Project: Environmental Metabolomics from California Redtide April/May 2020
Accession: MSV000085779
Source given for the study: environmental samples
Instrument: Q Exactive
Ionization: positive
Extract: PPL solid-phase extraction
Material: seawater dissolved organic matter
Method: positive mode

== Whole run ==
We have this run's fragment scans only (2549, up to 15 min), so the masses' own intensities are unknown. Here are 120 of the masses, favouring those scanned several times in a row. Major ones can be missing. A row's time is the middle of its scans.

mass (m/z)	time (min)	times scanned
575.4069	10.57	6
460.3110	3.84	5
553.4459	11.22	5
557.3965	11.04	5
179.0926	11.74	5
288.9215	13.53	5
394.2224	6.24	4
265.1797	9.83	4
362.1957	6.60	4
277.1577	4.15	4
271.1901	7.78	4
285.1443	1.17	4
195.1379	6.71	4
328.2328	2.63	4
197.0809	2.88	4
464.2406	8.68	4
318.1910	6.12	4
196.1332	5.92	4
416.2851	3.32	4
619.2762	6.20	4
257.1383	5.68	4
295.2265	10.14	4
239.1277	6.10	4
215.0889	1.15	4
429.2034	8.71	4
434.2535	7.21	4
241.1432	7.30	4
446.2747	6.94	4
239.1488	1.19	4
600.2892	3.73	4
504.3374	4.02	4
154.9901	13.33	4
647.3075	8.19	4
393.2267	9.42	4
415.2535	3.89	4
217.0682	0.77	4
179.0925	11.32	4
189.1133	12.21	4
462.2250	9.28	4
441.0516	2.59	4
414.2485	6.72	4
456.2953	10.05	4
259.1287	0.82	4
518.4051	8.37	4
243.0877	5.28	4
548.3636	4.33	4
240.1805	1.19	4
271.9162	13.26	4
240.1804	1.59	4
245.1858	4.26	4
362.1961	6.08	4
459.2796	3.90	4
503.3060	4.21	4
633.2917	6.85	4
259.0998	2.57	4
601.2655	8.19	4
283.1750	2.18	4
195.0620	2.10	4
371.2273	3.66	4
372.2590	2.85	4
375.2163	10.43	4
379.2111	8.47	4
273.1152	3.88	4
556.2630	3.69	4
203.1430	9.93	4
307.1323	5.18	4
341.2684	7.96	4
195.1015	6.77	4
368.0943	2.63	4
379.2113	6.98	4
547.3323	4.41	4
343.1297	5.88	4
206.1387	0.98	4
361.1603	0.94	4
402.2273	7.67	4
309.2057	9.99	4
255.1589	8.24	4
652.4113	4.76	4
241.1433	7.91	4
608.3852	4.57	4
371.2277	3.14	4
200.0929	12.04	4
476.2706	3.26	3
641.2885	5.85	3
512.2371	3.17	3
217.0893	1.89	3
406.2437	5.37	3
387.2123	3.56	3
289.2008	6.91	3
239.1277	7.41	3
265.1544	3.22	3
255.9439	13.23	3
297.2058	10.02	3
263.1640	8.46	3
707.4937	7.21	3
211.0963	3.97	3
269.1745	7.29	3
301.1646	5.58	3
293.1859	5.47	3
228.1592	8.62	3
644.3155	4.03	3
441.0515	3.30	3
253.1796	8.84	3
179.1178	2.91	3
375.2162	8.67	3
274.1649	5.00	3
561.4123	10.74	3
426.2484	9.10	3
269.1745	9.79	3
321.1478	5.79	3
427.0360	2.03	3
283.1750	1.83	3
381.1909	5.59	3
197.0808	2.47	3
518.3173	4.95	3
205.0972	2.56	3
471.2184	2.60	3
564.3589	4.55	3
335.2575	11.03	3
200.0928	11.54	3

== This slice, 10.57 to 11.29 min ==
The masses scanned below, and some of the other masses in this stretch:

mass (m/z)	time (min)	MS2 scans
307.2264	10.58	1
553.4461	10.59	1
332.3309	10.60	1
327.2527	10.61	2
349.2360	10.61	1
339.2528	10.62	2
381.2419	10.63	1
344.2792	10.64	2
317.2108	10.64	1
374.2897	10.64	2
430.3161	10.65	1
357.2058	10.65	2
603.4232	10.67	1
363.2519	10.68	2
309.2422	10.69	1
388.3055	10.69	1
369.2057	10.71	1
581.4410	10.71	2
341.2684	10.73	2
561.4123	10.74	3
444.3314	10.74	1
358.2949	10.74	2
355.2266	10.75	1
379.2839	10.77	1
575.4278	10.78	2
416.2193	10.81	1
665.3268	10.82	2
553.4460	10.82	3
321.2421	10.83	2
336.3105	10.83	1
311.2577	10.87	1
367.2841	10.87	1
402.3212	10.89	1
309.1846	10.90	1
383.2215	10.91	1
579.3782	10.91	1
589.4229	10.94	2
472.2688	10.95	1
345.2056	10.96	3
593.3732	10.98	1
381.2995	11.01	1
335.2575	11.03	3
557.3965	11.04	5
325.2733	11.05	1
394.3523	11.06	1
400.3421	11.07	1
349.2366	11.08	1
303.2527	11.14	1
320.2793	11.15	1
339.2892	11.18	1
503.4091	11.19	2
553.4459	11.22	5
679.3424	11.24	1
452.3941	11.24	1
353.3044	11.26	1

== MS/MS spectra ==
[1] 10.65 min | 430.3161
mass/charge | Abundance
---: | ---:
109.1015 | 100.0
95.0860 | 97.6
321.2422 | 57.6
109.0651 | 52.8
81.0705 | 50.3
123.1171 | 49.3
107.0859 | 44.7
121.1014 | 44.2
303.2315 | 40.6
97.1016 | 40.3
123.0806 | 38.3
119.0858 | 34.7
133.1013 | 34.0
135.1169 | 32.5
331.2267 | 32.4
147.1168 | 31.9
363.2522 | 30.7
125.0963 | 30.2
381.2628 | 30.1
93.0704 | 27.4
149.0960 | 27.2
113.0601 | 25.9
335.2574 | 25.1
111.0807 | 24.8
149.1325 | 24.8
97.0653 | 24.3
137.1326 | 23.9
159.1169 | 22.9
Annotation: Ion C23H44NO6+, likely [M+NH4]+ of C23H40O6; structure open.
Peak formulas, by exact mass: m/z 81.0705 C6H9+; m/z 93.0704 C7H9+; m/z 95.0860 C7H11+; m/z 97.0653 C6H9O+; m/z 97.1016 C7H13+; m/z 107.0859 C8H11+; m/z 109.0651 C7H9O+; m/z 109.1015 C8H13+; m/z 111.0807 C7H11O+; m/z 113.0601 C6H9O2+; m/z 119.0858 C9H11+; m/z 123.1171 C9H15+; m/z 125.0963 C8H13O+; m/z 135.1169 C10H15+; m/z 137.1326 C10H17+; m/z 147.1168 C11H15+; m/z 149.0960 C10H13O+; m/z 149.1325 C11H17+; m/z 159.1169 C12H15+; m/z 303.2315 C20H31O2+; m/z 321.2422 C20H33O3+; m/z 331.2267 C21H31O3+

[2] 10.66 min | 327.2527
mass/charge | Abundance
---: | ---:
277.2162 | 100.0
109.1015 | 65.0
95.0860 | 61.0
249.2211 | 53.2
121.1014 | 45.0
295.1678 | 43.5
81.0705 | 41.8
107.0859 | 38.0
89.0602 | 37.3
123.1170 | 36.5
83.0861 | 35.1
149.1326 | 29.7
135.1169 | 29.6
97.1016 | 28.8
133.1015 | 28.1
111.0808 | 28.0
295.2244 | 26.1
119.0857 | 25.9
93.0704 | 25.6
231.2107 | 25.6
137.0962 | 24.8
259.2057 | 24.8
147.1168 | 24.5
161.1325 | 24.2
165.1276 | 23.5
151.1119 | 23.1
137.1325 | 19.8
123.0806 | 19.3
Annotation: The ion is C19H35O4+.
Peak formulas, by exact mass: m/z 81.0705 C6H9+; m/z 83.0861 C6H11+; m/z 93.0704 C7H9+; m/z 95.0860 C7H11+; m/z 97.1016 C7H13+; m/z 107.0859 C8H11+; m/z 109.1015 C8H13+; m/z 111.0808 C7H11O+; m/z 119.0857 C9H11+; m/z 123.1170 C9H15+; m/z 135.1169 C10H15+; m/z 137.0962 C9H13O+; m/z 137.1325 C10H17+; m/z 147.1168 C11H15+; m/z 149.1326 C11H17+; m/z 151.1119 C10H15O+; m/z 161.1325 C12H17+; m/z 165.1276 C11H17O+; m/z 231.2107 C17H27+; m/z 249.2211 C17H29O+ (C2H6O3 lost); m/z 259.2057 C18H27O+; m/z 277.2162 C18H29O2+

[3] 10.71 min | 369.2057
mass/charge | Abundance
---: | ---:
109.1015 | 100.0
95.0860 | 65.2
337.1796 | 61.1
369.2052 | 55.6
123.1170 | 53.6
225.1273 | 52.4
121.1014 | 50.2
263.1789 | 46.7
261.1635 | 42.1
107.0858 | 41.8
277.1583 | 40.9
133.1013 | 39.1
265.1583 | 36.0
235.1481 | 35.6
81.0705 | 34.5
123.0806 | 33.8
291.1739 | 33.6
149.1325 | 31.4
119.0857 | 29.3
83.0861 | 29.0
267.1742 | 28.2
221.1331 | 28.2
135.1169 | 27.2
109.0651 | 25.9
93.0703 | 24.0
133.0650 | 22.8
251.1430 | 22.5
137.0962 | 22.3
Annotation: The ion is C23H29O4+.
Peak formulas, by exact mass: m/z 81.0705 C6H9+; m/z 83.0861 C6H11+; m/z 93.0703 C7H9+; m/z 95.0860 C7H11+; m/z 107.0858 C8H11+; m/z 109.0651 C7H9O+; m/z 109.1015 C8H13+; m/z 119.0857 C9H11+; m/z 123.1170 C9H15+; m/z 133.0650 C9H9O+; m/z 135.1169 C10H15+; m/z 137.0962 C9H13O+; m/z 149.1325 C11H17+; m/z 221.1331 C17H17+; m/z 225.1273 C16H17O+; m/z 235.1481 C18H19+; m/z 251.1430 C18H19O+; m/z 261.1635 C20H21+; m/z 263.1789 C20H23+; m/z 265.1583 C19H21O+; m/z 267.1742 C19H23O+; m/z 277.1583 C20H21O+ (C3H8O3 lost); m/z 291.1739 C21H23O+ (C2H6O3 lost); m/z 337.1796 C22H25O3+ (CH4O lost); m/z 369.2052 precursor

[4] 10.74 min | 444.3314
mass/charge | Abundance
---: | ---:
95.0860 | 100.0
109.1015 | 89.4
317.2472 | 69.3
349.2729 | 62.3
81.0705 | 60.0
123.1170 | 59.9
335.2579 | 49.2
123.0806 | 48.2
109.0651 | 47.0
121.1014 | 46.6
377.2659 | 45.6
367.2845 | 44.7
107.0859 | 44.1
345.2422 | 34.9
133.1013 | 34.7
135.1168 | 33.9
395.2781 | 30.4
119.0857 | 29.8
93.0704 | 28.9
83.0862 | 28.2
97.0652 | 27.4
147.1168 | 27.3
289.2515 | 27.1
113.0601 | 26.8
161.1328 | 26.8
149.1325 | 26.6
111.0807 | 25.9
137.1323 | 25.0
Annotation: Ion C24H46NO6+, likely [M+NH4]+ of C24H42O6; structure open.
Peak formulas, by exact mass: m/z 81.0705 C6H9+; m/z 83.0862 C6H11+; m/z 93.0704 C7H9+; m/z 95.0860 C7H11+; m/z 97.0652 C6H9O+; m/z 107.0859 C8H11+; m/z 109.0651 C7H9O+; m/z 109.1015 C8H13+; m/z 111.0807 C7H11O+; m/z 113.0601 C6H9O2+; m/z 119.0857 C9H11+; m/z 123.1170 C9H15+; m/z 135.1168 C10H15+; m/z 137.1323 C10H17+; m/z 147.1168 C11H15+; m/z 149.1325 C11H17+; m/z 161.1328 C12H17+; m/z 317.2472 C21H33O2+; m/z 335.2579 C21H35O3+; m/z 345.2422 C22H33O3+; m/z 367.2845 C22H39O4+ (C2H7NO2 lost)

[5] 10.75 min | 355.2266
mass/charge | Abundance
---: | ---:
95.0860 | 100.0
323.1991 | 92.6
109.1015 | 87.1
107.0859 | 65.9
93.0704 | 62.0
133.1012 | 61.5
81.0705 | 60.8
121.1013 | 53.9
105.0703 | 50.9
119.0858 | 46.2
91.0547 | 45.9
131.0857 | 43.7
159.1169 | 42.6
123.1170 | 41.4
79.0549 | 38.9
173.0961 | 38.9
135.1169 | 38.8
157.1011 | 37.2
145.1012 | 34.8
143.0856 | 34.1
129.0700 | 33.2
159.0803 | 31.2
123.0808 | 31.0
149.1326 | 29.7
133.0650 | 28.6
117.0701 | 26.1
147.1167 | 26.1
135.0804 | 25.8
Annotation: The ion is C23H31O3+.
Peak formulas, by exact mass: m/z 79.0549 C6H7+; m/z 81.0705 C6H9+; m/z 91.0547 C7H7+; m/z 93.0704 C7H9+; m/z 95.0860 C7H11+; m/z 105.0703 C8H9+; m/z 107.0859 C8H11+; m/z 109.1015 C8H13+; m/z 117.0701 C9H9+; m/z 119.0858 C9H11+; m/z 123.1170 C9H15+; m/z 129.0700 C10H9+; m/z 131.0857 C10H11+; m/z 133.0650 C9H9O+; m/z 135.0804 C9H11O+; m/z 135.1169 C10H15+; m/z 143.0856 C11H11+; m/z 145.1012 C11H13+; m/z 147.1167 C11H15+; m/z 149.1326 C11H17+; m/z 157.1011 C12H13+; m/z 159.0803 C11H11O+; m/z 159.1169 C12H15+; m/z 173.0961 C12H13O+

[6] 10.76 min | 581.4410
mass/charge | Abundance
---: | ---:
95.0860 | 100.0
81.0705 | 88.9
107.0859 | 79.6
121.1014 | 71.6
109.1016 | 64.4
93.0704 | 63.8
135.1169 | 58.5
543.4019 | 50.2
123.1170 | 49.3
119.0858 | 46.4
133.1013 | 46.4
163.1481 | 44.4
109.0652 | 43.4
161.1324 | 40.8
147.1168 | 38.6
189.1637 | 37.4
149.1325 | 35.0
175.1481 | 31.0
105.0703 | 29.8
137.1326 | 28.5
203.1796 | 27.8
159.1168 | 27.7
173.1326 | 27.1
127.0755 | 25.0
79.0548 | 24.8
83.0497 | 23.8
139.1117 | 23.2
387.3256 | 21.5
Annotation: By mass alone: 173.1326 C13H17+, 163.1481 C12H19+, 161.1324 C12H17+, 159.1168 C12H15+, 149.1325 C11H17+, 147.1168 C11H15+, 139.1117 C9H15O+, 137.1326 C10H17+, 135.1169 C10H15+, 127.0755 C7H11O2+, 123.1170 C9H15+, 119.0858 C9H11+, 109.1016 C8H13+, 109.0652 C7H9O+, 107.0859 C8H11+, 105.0703 C8H9+, 95.0860 C7H11+, 93.0704 C7H9+, 83.0497 C5H7O+, 79.0548 C6H7+. No confident formula. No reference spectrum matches.

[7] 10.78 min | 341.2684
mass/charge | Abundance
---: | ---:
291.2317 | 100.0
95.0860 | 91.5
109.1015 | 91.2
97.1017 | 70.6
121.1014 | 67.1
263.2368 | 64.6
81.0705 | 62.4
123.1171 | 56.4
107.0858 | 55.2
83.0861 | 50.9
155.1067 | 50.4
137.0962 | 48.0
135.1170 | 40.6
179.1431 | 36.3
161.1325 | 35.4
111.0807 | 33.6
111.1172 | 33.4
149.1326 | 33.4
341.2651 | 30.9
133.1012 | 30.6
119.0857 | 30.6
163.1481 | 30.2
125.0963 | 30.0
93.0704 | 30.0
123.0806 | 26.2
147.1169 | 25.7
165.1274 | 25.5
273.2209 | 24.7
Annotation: Ion C20H37O4+, likely [M+H]+ of C20H36O4; structure open.
Peak formulas, by exact mass: m/z 81.0705 C6H9+; m/z 83.0861 C6H11+; m/z 93.0704 C7H9+; m/z 95.0860 C7H11+; m/z 97.1017 C7H13+; m/z 107.0858 C8H11+; m/z 109.1015 C8H13+; m/z 111.0807 C7H11O+; m/z 111.1172 C8H15+; m/z 119.0857 C9H11+; m/z 123.1171 C9H15+; m/z 125.0963 C8H13O+; m/z 135.1170 C10H15+; m/z 137.0962 C9H13O+; m/z 147.1169 C11H15+; m/z 149.1326 C11H17+; m/z 155.1067 C9H15O2+; m/z 161.1325 C12H17+; m/z 163.1481 C12H19+; m/z 165.1274 C11H17O+; m/z 179.1431 C12H19O+; m/z 263.2368 C18H31O+ (C2H6O3 lost); m/z 273.2209 C19H29O+; m/z 291.2317 C19H31O2+; m/z 341.2651 precursor

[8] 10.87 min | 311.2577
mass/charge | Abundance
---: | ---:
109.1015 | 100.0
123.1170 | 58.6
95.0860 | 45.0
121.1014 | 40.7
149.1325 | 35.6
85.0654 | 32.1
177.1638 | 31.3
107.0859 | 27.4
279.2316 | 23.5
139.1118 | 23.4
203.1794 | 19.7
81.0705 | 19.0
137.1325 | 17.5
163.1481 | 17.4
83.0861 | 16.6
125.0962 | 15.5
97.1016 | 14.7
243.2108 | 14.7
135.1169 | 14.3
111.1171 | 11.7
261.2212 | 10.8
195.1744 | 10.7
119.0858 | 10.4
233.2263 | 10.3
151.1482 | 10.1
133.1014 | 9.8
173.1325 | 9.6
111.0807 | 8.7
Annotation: Level 3: related to FA 18:2;O, with +CH2 (+14.0157 Da). So [M+H]+ of C19H34O3. The scaffold is a hypothesis.
Peak formulas, by exact mass: m/z 81.0705 C6H9+; m/z 83.0861 C6H11+; m/z 85.0654 C5H9O+; m/z 95.0860 C7H11+; m/z 97.1016 C7H13+; m/z 107.0859 C8H11+; m/z 109.1015 C8H13+; m/z 111.0807 C7H11O+; m/z 111.1171 C8H15+; m/z 119.0858 C9H11+; m/z 123.1170 C9H15+; m/z 125.0962 C8H13O+; m/z 135.1169 C10H15+; m/z 137.1325 C10H17+; m/z 139.1118 C9H15O+; m/z 149.1325 C11H17+; m/z 151.1482 C11H19+; m/z 163.1481 C12H19+; m/z 177.1638 C13H21+; m/z 243.2108 C18H27+; m/z 261.2212 C18H29O+; m/z 279.2316 C18H31O2+ (CH4O lost)

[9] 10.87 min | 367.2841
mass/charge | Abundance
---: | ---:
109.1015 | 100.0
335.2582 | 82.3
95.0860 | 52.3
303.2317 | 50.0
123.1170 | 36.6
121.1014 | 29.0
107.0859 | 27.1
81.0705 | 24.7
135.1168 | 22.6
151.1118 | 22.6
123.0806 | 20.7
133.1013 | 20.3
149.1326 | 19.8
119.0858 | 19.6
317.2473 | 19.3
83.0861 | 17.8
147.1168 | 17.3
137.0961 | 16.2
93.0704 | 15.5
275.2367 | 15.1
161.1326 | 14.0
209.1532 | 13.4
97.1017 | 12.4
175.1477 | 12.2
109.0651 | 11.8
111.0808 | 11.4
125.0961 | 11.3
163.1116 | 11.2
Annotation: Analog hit: FA 18:2 ethyl ester | [M+H]+ | delta +58.0055 | +C2H2O2. Likely C22H38O4, observed as [M+H]+. Treat the relationship as a lead only.
Peak formulas, by exact mass: m/z 81.0705 C6H9+; m/z 83.0861 C6H11+; m/z 93.0704 C7H9+; m/z 95.0860 C7H11+; m/z 97.1017 C7H13+; m/z 107.0859 C8H11+; m/z 109.1015 C8H13+; m/z 111.0808 C7H11O+; m/z 119.0858 C9H11+; m/z 123.1170 C9H15+; m/z 125.0961 C8H13O+; m/z 135.1168 C10H15+; m/z 147.1168 C11H15+; m/z 149.1326 C11H17+; m/z 151.1118 C10H15O+; m/z 161.1326 C12H17+; m/z 175.1477 C13H19+; m/z 209.1532 C13H21O2+; m/z 303.2317 C20H31O2+

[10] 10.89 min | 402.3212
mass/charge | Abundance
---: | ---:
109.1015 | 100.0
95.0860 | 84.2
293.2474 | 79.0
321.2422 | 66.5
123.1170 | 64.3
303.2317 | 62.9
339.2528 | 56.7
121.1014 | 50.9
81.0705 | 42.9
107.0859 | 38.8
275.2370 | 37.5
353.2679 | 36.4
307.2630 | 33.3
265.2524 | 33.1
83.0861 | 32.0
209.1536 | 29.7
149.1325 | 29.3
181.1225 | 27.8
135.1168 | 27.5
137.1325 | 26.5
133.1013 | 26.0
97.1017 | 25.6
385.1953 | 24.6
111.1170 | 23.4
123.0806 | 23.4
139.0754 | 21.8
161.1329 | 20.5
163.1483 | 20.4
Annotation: Ion C22H44NO5+, likely [M+NH4]+ of C22H40O5; structure open.
Peak formulas, by exact mass: m/z 81.0705 C6H9+; m/z 83.0861 C6H11+; m/z 95.0860 C7H11+; m/z 97.1017 C7H13+; m/z 107.0859 C8H11+; m/z 109.1015 C8H13+; m/z 111.1170 C8H15+; m/z 123.1170 C9H15+; m/z 135.1168 C10H15+; m/z 137.1325 C10H17+; m/z 139.0754 C8H11O2+; m/z 149.1325 C11H17+; m/z 161.1329 C12H17+; m/z 163.1483 C12H19+; m/z 181.1225 C11H17O2+; m/z 209.1536 C13H21O2+; m/z 265.2524 C18H33O+; m/z 275.2370 C19H31O+; m/z 293.2474 C19H33O2+; m/z 303.2317 C20H31O2+; m/z 307.2630 C20H35O2+; m/z 321.2422 C20H33O3+; m/z 339.2528 C20H35O4+

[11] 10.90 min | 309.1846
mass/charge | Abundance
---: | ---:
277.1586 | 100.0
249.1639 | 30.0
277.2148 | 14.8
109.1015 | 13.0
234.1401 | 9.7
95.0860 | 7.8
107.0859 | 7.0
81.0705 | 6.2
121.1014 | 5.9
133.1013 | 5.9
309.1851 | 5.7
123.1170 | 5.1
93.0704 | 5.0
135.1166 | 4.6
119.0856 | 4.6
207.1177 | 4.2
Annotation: The ion is C21H25O2+.
Peak formulas, by exact mass: m/z 81.0705 C6H9+; m/z 93.0704 C7H9+; m/z 95.0860 C7H11+; m/z 107.0859 C8H11+; m/z 109.1015 C8H13+; m/z 119.0856 C9H11+; m/z 123.1170 C9H15+; m/z 135.1166 C10H15+; m/z 207.1177 C16H15+; m/z 249.1639 C19H21+ (C2H4O2 lost); m/z 277.1586 C20H21O+ (CH4O lost); m/z 309.1851 precursor

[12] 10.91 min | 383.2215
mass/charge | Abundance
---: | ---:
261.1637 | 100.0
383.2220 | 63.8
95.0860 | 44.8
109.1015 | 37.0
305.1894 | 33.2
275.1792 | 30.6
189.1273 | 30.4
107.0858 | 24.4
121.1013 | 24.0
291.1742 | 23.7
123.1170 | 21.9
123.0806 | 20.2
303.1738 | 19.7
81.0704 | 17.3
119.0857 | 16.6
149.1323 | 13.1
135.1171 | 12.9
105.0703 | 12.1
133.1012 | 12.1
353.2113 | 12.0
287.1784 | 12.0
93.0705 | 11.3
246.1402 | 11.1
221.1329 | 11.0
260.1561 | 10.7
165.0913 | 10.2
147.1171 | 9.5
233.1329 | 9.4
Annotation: The ion is C24H31O4+.
Peak formulas, by exact mass: m/z 81.0704 C6H9+; m/z 93.0705 C7H9+; m/z 95.0860 C7H11+; m/z 105.0703 C8H9+; m/z 107.0858 C8H11+; m/z 109.1015 C8H13+; m/z 119.0857 C9H11+; m/z 123.1170 C9H15+; m/z 135.1171 C10H15+; m/z 147.1171 C11H15+; m/z 149.1323 C11H17+; m/z 165.0913 C10H13O2+; m/z 189.1273 C13H17O+; m/z 221.1329 C17H17+; m/z 233.1329 C18H17+; m/z 246.1402 C19H18+•; m/z 260.1561 C20H20+•; m/z 261.1637 C20H21+; m/z 275.1792 C21H23+; m/z 291.1742 C21H23O+ (C3H8O3 lost); m/z 303.1738 C22H23O+; m/z 305.1894 C22H25O+ (C2H6O3 lost); m/z 353.2113 C23H29O3+ (CH2O lost); m/z 383.2220 precursor

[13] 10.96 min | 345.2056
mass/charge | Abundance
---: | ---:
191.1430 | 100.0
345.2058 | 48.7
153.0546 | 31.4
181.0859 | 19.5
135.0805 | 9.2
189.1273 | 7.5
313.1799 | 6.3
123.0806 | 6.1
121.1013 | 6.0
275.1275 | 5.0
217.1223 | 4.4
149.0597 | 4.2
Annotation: The ion is C21H29O4+.
Peak formulas, by exact mass: m/z 135.0805 C9H11O+; m/z 149.0597 C9H9O2+; m/z 153.0546 C8H9O3+; m/z 181.0859 C10H13O3+; m/z 189.1273 C13H17O+; m/z 191.1430 C13H19O+; m/z 217.1223 C14H17O2+; m/z 275.1275 C16H19O4+ (C5H10 lost); m/z 313.1799 C20H25O3+ (CH4O lost); m/z 345.2058 precursor

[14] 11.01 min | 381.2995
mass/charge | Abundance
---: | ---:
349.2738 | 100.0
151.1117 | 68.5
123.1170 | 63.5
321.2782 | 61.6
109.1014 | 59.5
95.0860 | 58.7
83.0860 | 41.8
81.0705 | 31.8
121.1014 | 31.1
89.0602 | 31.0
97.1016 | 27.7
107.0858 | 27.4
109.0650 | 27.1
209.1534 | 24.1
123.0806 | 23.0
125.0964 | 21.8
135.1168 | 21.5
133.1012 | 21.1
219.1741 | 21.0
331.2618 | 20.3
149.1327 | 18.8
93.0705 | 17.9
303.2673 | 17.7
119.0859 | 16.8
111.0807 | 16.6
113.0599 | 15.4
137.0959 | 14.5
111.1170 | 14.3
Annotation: The ion is C23H41O4+.
Peak formulas, by exact mass: m/z 81.0705 C6H9+; m/z 83.0860 C6H11+; m/z 93.0705 C7H9+; m/z 95.0860 C7H11+; m/z 97.1016 C7H13+; m/z 107.0858 C8H11+; m/z 109.0650 C7H9O+; m/z 109.1014 C8H13+; m/z 111.0807 C7H11O+; m/z 111.1170 C8H15+; m/z 113.0599 C6H9O2+; m/z 119.0859 C9H11+; m/z 123.1170 C9H15+; m/z 125.0964 C8H13O+; m/z 135.1168 C10H15+; m/z 137.0959 C9H13O+; m/z 149.1327 C11H17+; m/z 151.1117 C10H15O+; m/z 209.1534 C13H21O2+; m/z 219.1741 C15H23O+; m/z 349.2738 C22H37O3+ (CH4O lost)

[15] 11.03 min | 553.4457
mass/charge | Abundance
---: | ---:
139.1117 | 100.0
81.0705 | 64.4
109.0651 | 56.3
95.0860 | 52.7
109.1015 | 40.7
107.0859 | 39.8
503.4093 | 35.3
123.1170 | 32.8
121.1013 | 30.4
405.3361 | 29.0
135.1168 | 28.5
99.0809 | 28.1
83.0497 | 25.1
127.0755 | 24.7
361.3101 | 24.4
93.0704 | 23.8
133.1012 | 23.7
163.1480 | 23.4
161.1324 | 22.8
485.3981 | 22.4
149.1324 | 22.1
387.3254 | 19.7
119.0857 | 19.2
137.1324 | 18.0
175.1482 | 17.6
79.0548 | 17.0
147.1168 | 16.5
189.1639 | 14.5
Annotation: By mass alone: 163.1480 C12H19+, 161.1324 C12H17+, 149.1324 C11H17+, 147.1168 C11H15+, 139.1117 C9H15O+, 137.1324 C10H17+, 135.1168 C10H15+, 127.0755 C7H11O2+, 123.1170 C9H15+, 119.0857 C9H11+, 109.1015 C8H13+, 109.0651 C7H9O+, 107.0859 C8H11+, 99.0809 C6H11O+, 95.0860 C7H11+, 93.0704 C7H9+, 83.0497 C5H7O+. No confident formula. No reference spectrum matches.

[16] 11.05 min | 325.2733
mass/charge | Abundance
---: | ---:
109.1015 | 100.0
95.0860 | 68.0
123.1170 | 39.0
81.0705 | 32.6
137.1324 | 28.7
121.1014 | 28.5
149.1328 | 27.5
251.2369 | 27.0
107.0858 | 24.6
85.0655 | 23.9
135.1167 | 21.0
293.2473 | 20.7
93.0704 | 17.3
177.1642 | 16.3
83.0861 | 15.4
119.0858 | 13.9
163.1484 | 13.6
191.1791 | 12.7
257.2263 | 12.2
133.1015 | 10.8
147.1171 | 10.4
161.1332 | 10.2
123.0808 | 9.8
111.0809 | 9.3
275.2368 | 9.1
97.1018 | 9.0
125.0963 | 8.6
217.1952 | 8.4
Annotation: The ion is C20H37O3+.
Peak formulas, by exact mass: m/z 81.0705 C6H9+; m/z 83.0861 C6H11+; m/z 85.0655 C5H9O+; m/z 93.0704 C7H9+; m/z 95.0860 C7H11+; m/z 97.1018 C7H13+; m/z 107.0858 C8H11+; m/z 109.1015 C8H13+; m/z 111.0809 C7H11O+; m/z 119.0858 C9H11+; m/z 123.1170 C9H15+; m/z 125.0963 C8H13O+; m/z 135.1167 C10H15+; m/z 137.1324 C10H17+; m/z 147.1171 C11H15+; m/z 149.1328 C11H17+; m/z 161.1332 C12H17+; m/z 163.1484 C12H19+; m/z 177.1642 C13H21+; m/z 191.1791 C14H23+; m/z 251.2369 C17H31O+ (C3H6O2 lost); m/z 257.2263 C19H29+; m/z 275.2368 C19H31O+; m/z 293.2473 C19H33O2+ (CH4O lost)

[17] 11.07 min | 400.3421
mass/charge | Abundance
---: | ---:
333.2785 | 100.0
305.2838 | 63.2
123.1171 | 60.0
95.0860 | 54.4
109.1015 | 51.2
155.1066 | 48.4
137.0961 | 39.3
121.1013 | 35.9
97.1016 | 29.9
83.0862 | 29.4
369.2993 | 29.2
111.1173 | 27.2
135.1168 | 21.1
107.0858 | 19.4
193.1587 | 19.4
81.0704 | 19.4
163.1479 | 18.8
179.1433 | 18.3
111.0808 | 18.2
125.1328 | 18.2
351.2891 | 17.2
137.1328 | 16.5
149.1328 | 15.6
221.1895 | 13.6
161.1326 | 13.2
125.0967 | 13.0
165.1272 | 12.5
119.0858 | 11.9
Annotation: The ion is C23H46NO4+.
Peak formulas, by exact mass: m/z 81.0704 C6H9+; m/z 83.0862 C6H11+; m/z 95.0860 C7H11+; m/z 97.1016 C7H13+; m/z 107.0858 C8H11+; m/z 109.1015 C8H13+; m/z 111.0808 C7H11O+; m/z 111.1173 C8H15+; m/z 119.0858 C9H11+; m/z 123.1171 C9H15+; m/z 125.0967 C8H13O+; m/z 125.1328 C9H17+; m/z 135.1168 C10H15+; m/z 137.0961 C9H13O+; m/z 137.1328 C10H17+; m/z 149.1328 C11H17+; m/z 155.1066 C9H15O2+; m/z 161.1326 C12H17+; m/z 163.1479 C12H19+; m/z 165.1272 C11H17O+; m/z 179.1433 C12H19O+; m/z 193.1587 C13H21O+; m/z 305.2838 C21H37O+; m/z 333.2785 C22H37O2+; m/z 351.2891 C22H39O3+; m/z 369.2993 C22H41O4+ (CH5N lost)

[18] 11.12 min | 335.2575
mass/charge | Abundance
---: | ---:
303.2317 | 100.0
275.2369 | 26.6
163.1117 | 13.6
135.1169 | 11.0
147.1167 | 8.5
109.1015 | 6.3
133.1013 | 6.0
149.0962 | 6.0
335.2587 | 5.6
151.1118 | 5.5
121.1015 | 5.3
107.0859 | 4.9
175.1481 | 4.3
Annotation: Ion C21H35O3+, likely [M+H]+ of C21H34O3; structure open.
Peak formulas, by exact mass: m/z 107.0859 C8H11+; m/z 109.1015 C8H13+; m/z 135.1169 C10H15+; m/z 147.1167 C11H15+; m/z 149.0962 C10H13O+; m/z 151.1118 C10H15O+; m/z 163.1117 C11H15O+; m/z 175.1481 C13H19+; m/z 275.2369 C19H31O+ (C2H4O2 lost); m/z 303.2317 C20H31O2+ (CH4O lost); m/z 335.2587 precursor

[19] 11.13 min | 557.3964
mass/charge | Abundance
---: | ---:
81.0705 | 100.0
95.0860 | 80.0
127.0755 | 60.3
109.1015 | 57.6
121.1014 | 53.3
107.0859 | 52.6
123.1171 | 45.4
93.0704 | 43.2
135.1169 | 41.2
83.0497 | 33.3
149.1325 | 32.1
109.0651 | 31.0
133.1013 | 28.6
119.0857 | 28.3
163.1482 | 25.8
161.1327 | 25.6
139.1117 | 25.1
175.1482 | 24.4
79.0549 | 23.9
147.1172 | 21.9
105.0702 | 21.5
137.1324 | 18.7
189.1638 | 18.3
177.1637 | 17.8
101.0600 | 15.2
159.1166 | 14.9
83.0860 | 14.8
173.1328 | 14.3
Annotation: By mass alone: 173.1328 C13H17+, 163.1482 C12H19+, 161.1327 C12H17+, 159.1166 C12H15+, 149.1325 C11H17+, 147.1172 C11H15+, 139.1117 C9H15O+, 137.1324 C10H17+, 135.1169 C10H15+, 127.0755 C7H11O2+, 123.1171 C9H15+, 119.0857 C9H11+, 109.1015 C8H13+, 109.0651 C7H9O+, 107.0859 C8H11+, 105.0702 C8H9+, 101.0600 C5H9O2+, 95.0860 C7H11+, 93.0704 C7H9+, 83.0860 C6H11+, 83.0497 C5H7O+. No confident formula. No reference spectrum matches.

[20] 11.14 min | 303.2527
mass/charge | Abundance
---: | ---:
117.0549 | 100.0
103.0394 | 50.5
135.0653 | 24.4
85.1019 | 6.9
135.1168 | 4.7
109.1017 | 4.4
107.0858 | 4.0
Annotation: Ion C17H35O4+, likely [M+H]+ of C17H34O4; structure open.
Peak formulas, by exact mass: m/z 85.1019 C6H13+; m/z 103.0394 C4H7O3+; m/z 107.0858 C8H11+; m/z 109.1017 C8H13+; m/z 117.0549 C5H9O3+; m/z 135.0653 C5H11O4+; m/z 135.1168 C10H15+

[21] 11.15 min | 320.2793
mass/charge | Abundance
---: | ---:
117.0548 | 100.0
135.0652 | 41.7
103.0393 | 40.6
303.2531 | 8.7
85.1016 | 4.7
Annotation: Appears at about the same time as scan 20, and together they fit one molecule, C17H34O4, as [M+H]+ there and [M+NH4]+ here. [M+NH4]+ of C17H34O4; a weak lead is methyl 2-(2-dodecoxyethoxy)acetate, CCCCCCCCCCCCOCCOCC(=O)OC or something close to it.
Ranked candidates for C17H34O4 [M+NH4]+: methyl 2-(2-dodecoxyethoxy)acetate, CCCCCCCCCCCCOCCOCC(=O)OC, p=0.42; other, p=0.58
Peak formulas, by exact mass: m/z 85.1016 C6H13+; m/z 103.0393 C4H7O3+; m/z 117.0548 C5H9O3+; m/z 135.0652 C5H11O4+; m/z 303.2531 C17H35O4+ (NH3 lost)

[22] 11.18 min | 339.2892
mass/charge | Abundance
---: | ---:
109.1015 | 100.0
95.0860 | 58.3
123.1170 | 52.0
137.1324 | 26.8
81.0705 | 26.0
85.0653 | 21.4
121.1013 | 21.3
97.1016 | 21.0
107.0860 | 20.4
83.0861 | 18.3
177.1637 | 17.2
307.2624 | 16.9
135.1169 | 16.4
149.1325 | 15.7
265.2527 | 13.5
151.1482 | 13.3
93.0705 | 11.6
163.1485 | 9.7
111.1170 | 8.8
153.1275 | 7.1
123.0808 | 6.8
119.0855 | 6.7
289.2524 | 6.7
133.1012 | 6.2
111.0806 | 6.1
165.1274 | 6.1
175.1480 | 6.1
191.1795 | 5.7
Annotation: The ion is C21H39O3+.
Peak formulas, by exact mass: m/z 81.0705 C6H9+; m/z 83.0861 C6H11+; m/z 85.0653 C5H9O+; m/z 93.0705 C7H9+; m/z 95.0860 C7H11+; m/z 97.1016 C7H13+; m/z 107.0860 C8H11+; m/z 109.1015 C8H13+; m/z 111.0806 C7H11O+; m/z 111.1170 C8H15+; m/z 119.0855 C9H11+; m/z 123.1170 C9H15+; m/z 135.1169 C10H15+; m/z 137.1324 C10H17+; m/z 149.1325 C11H17+; m/z 151.1482 C11H19+; m/z 153.1275 C10H17O+; m/z 163.1485 C12H19+; m/z 165.1274 C11H17O+; m/z 175.1480 C13H19+; m/z 177.1637 C13H21+; m/z 191.1795 C14H23+; m/z 265.2527 C18H33O+ (C3H6O2 lost); m/z 289.2524 C20H33O+

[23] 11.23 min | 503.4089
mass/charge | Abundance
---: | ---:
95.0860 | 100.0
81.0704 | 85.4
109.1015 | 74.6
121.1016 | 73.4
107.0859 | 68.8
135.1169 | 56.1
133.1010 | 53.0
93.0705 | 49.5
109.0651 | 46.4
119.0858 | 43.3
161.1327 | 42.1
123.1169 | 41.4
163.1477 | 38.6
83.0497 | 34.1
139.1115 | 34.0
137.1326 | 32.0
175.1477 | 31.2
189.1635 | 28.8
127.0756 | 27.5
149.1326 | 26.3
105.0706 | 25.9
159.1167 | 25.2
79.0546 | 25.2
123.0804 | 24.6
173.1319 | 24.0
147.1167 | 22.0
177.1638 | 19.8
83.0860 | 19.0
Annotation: The ion is C32H55O4+.
Peak formulas, by exact mass: m/z 79.0546 C6H7+; m/z 81.0704 C6H9+; m/z 83.0497 C5H7O+; m/z 83.0860 C6H11+; m/z 93.0705 C7H9+; m/z 95.0860 C7H11+; m/z 105.0706 C8H9+; m/z 107.0859 C8H11+; m/z 109.0651 C7H9O+; m/z 109.1015 C8H13+; m/z 119.0858 C9H11+; m/z 123.1169 C9H15+; m/z 127.0756 C7H11O2+; m/z 135.1169 C10H15+; m/z 137.1326 C10H17+; m/z 139.1115 C9H15O+; m/z 147.1167 C11H15+; m/z 149.1326 C11H17+; m/z 159.1167 C12H15+; m/z 161.1327 C12H17+; m/z 163.1477 C12H19+; m/z 173.1319 C13H17+; m/z 175.1477 C13H19+; m/z 177.1638 C13H21+; m/z 189.1635 C14H21+

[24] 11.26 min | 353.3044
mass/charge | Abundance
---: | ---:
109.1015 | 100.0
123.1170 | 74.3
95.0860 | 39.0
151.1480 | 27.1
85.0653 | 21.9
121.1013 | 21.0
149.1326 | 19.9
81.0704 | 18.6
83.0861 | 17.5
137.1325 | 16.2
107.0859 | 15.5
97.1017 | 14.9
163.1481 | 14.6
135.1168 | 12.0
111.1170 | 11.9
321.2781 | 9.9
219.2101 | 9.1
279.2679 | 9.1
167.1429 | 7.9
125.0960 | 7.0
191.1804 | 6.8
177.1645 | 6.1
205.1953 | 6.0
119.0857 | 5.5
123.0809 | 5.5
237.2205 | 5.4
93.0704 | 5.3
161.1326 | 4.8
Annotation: The ion is C22H41O3+.
Peak formulas, by exact mass: m/z 81.0704 C6H9+; m/z 83.0861 C6H11+; m/z 85.0653 C5H9O+; m/z 93.0704 C7H9+; m/z 95.0860 C7H11+; m/z 97.1017 C7H13+; m/z 107.0859 C8H11+; m/z 109.1015 C8H13+; m/z 111.1170 C8H15+; m/z 119.0857 C9H11+; m/z 123.1170 C9H15+; m/z 125.0960 C8H13O+; m/z 135.1168 C10H15+; m/z 137.1325 C10H17+; m/z 149.1326 C11H17+; m/z 151.1480 C11H19+; m/z 161.1326 C12H17+; m/z 163.1481 C12H19+; m/z 167.1429 C11H19O+; m/z 177.1645 C13H21+; m/z 191.1804 C14H23+; m/z 205.1953 C15H25+; m/z 219.2101 C16H27+; m/z 279.2679 C19H35O+ (C3H6O2 lost)

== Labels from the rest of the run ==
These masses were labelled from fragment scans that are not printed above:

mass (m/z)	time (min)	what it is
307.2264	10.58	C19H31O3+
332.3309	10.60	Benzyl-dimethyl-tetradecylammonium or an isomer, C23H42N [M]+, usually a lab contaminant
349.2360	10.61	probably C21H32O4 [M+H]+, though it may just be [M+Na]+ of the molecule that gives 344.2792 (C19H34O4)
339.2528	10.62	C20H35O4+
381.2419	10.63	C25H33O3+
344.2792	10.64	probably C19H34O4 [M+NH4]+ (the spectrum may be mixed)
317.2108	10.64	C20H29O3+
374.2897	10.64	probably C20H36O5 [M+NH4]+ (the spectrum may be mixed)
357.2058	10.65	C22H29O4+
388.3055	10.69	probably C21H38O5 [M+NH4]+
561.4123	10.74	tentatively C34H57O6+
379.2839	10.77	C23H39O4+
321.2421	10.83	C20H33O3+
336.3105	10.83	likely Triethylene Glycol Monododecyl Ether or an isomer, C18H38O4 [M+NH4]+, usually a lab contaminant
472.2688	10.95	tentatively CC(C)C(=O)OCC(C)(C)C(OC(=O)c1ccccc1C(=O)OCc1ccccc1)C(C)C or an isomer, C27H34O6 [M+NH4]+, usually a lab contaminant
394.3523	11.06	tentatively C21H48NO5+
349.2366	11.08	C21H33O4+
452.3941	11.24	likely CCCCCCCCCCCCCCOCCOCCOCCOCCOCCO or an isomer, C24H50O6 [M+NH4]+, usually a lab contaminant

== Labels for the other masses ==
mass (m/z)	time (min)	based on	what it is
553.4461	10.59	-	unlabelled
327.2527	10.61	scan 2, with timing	probably [M+H]+ of the molecule that gives 344.2792 (C19H34O4)
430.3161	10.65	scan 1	probably C23H40O6 [M+NH4]+
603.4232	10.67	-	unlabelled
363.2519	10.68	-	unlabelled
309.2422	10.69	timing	probably [M+H-H2O]+ of the molecule that gives 344.2792 (C19H34O4)
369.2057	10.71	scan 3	C23H29O4+
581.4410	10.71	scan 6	unlabelled
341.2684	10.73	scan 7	probably C20H36O4 [M+H]+
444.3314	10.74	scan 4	probably C24H42O6 [M+NH4]+
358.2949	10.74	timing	probably [M+NH4]+ of the molecule that gives 341.2684 (C20H36O4)
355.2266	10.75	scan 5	C23H31O3+
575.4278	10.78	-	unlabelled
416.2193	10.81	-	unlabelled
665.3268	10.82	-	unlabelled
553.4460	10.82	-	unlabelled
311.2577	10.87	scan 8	probably C19H34O3 [M+H]+
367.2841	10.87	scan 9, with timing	probably [M+H-H2O]+ of the molecule that gives 402.3212 (C22H40O5)
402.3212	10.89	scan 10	probably C22H40O5 [M+NH4]+
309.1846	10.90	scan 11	C21H25O2+
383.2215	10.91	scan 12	C24H31O4+
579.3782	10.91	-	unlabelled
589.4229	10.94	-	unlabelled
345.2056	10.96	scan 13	C21H29O4+
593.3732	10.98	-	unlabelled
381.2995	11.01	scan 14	C23H41O4+
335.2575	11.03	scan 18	probably C21H34O3 [M+H]+
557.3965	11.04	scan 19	unlabelled
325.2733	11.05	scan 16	C20H37O3+
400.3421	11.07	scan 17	C23H46NO4+
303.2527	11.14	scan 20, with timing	probably [M+H]+ of the molecule that gives 320.2793 (tentatively methyl 2-(2-dodecoxyethoxy)acetate or an isomer), usually a lab contaminant
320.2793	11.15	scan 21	tentatively methyl 2-(2-dodecoxyethoxy)acetate or an isomer, C17H34O4 [M+NH4]+, usually a lab contaminant
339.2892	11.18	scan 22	C21H39O3+
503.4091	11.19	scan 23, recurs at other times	C32H55O4+ (perhaps background, or a peak's tail)
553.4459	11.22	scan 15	unlabelled
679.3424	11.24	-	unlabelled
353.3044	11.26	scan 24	C22H41O3+

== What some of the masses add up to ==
- At 10.64 min, 3 masses probably come from one molecule, C19H34O4: 344.2792 [M+NH4]+, 327.2527 [M+H]+ and 309.2422 [M+H-H2O]+.
- At 10.73 min, 2 masses probably come from one molecule, C20H36O4: 341.2684 [M+H]+ and 358.2949 [M+NH4]+.
- At 10.89 min, 2 masses probably come from one molecule, C22H40O5: 402.3212 [M+NH4]+ and 367.2841 [M+H-H2O]+.
- At 11.15 min, 2 masses probably come from one molecule, tentatively methyl 2-(2-dodecoxyethoxy)acetate or an isomer (C17H34O4), usually a lab contaminant: 320.2793 [M+NH4]+ and 303.2527 [M+H]+.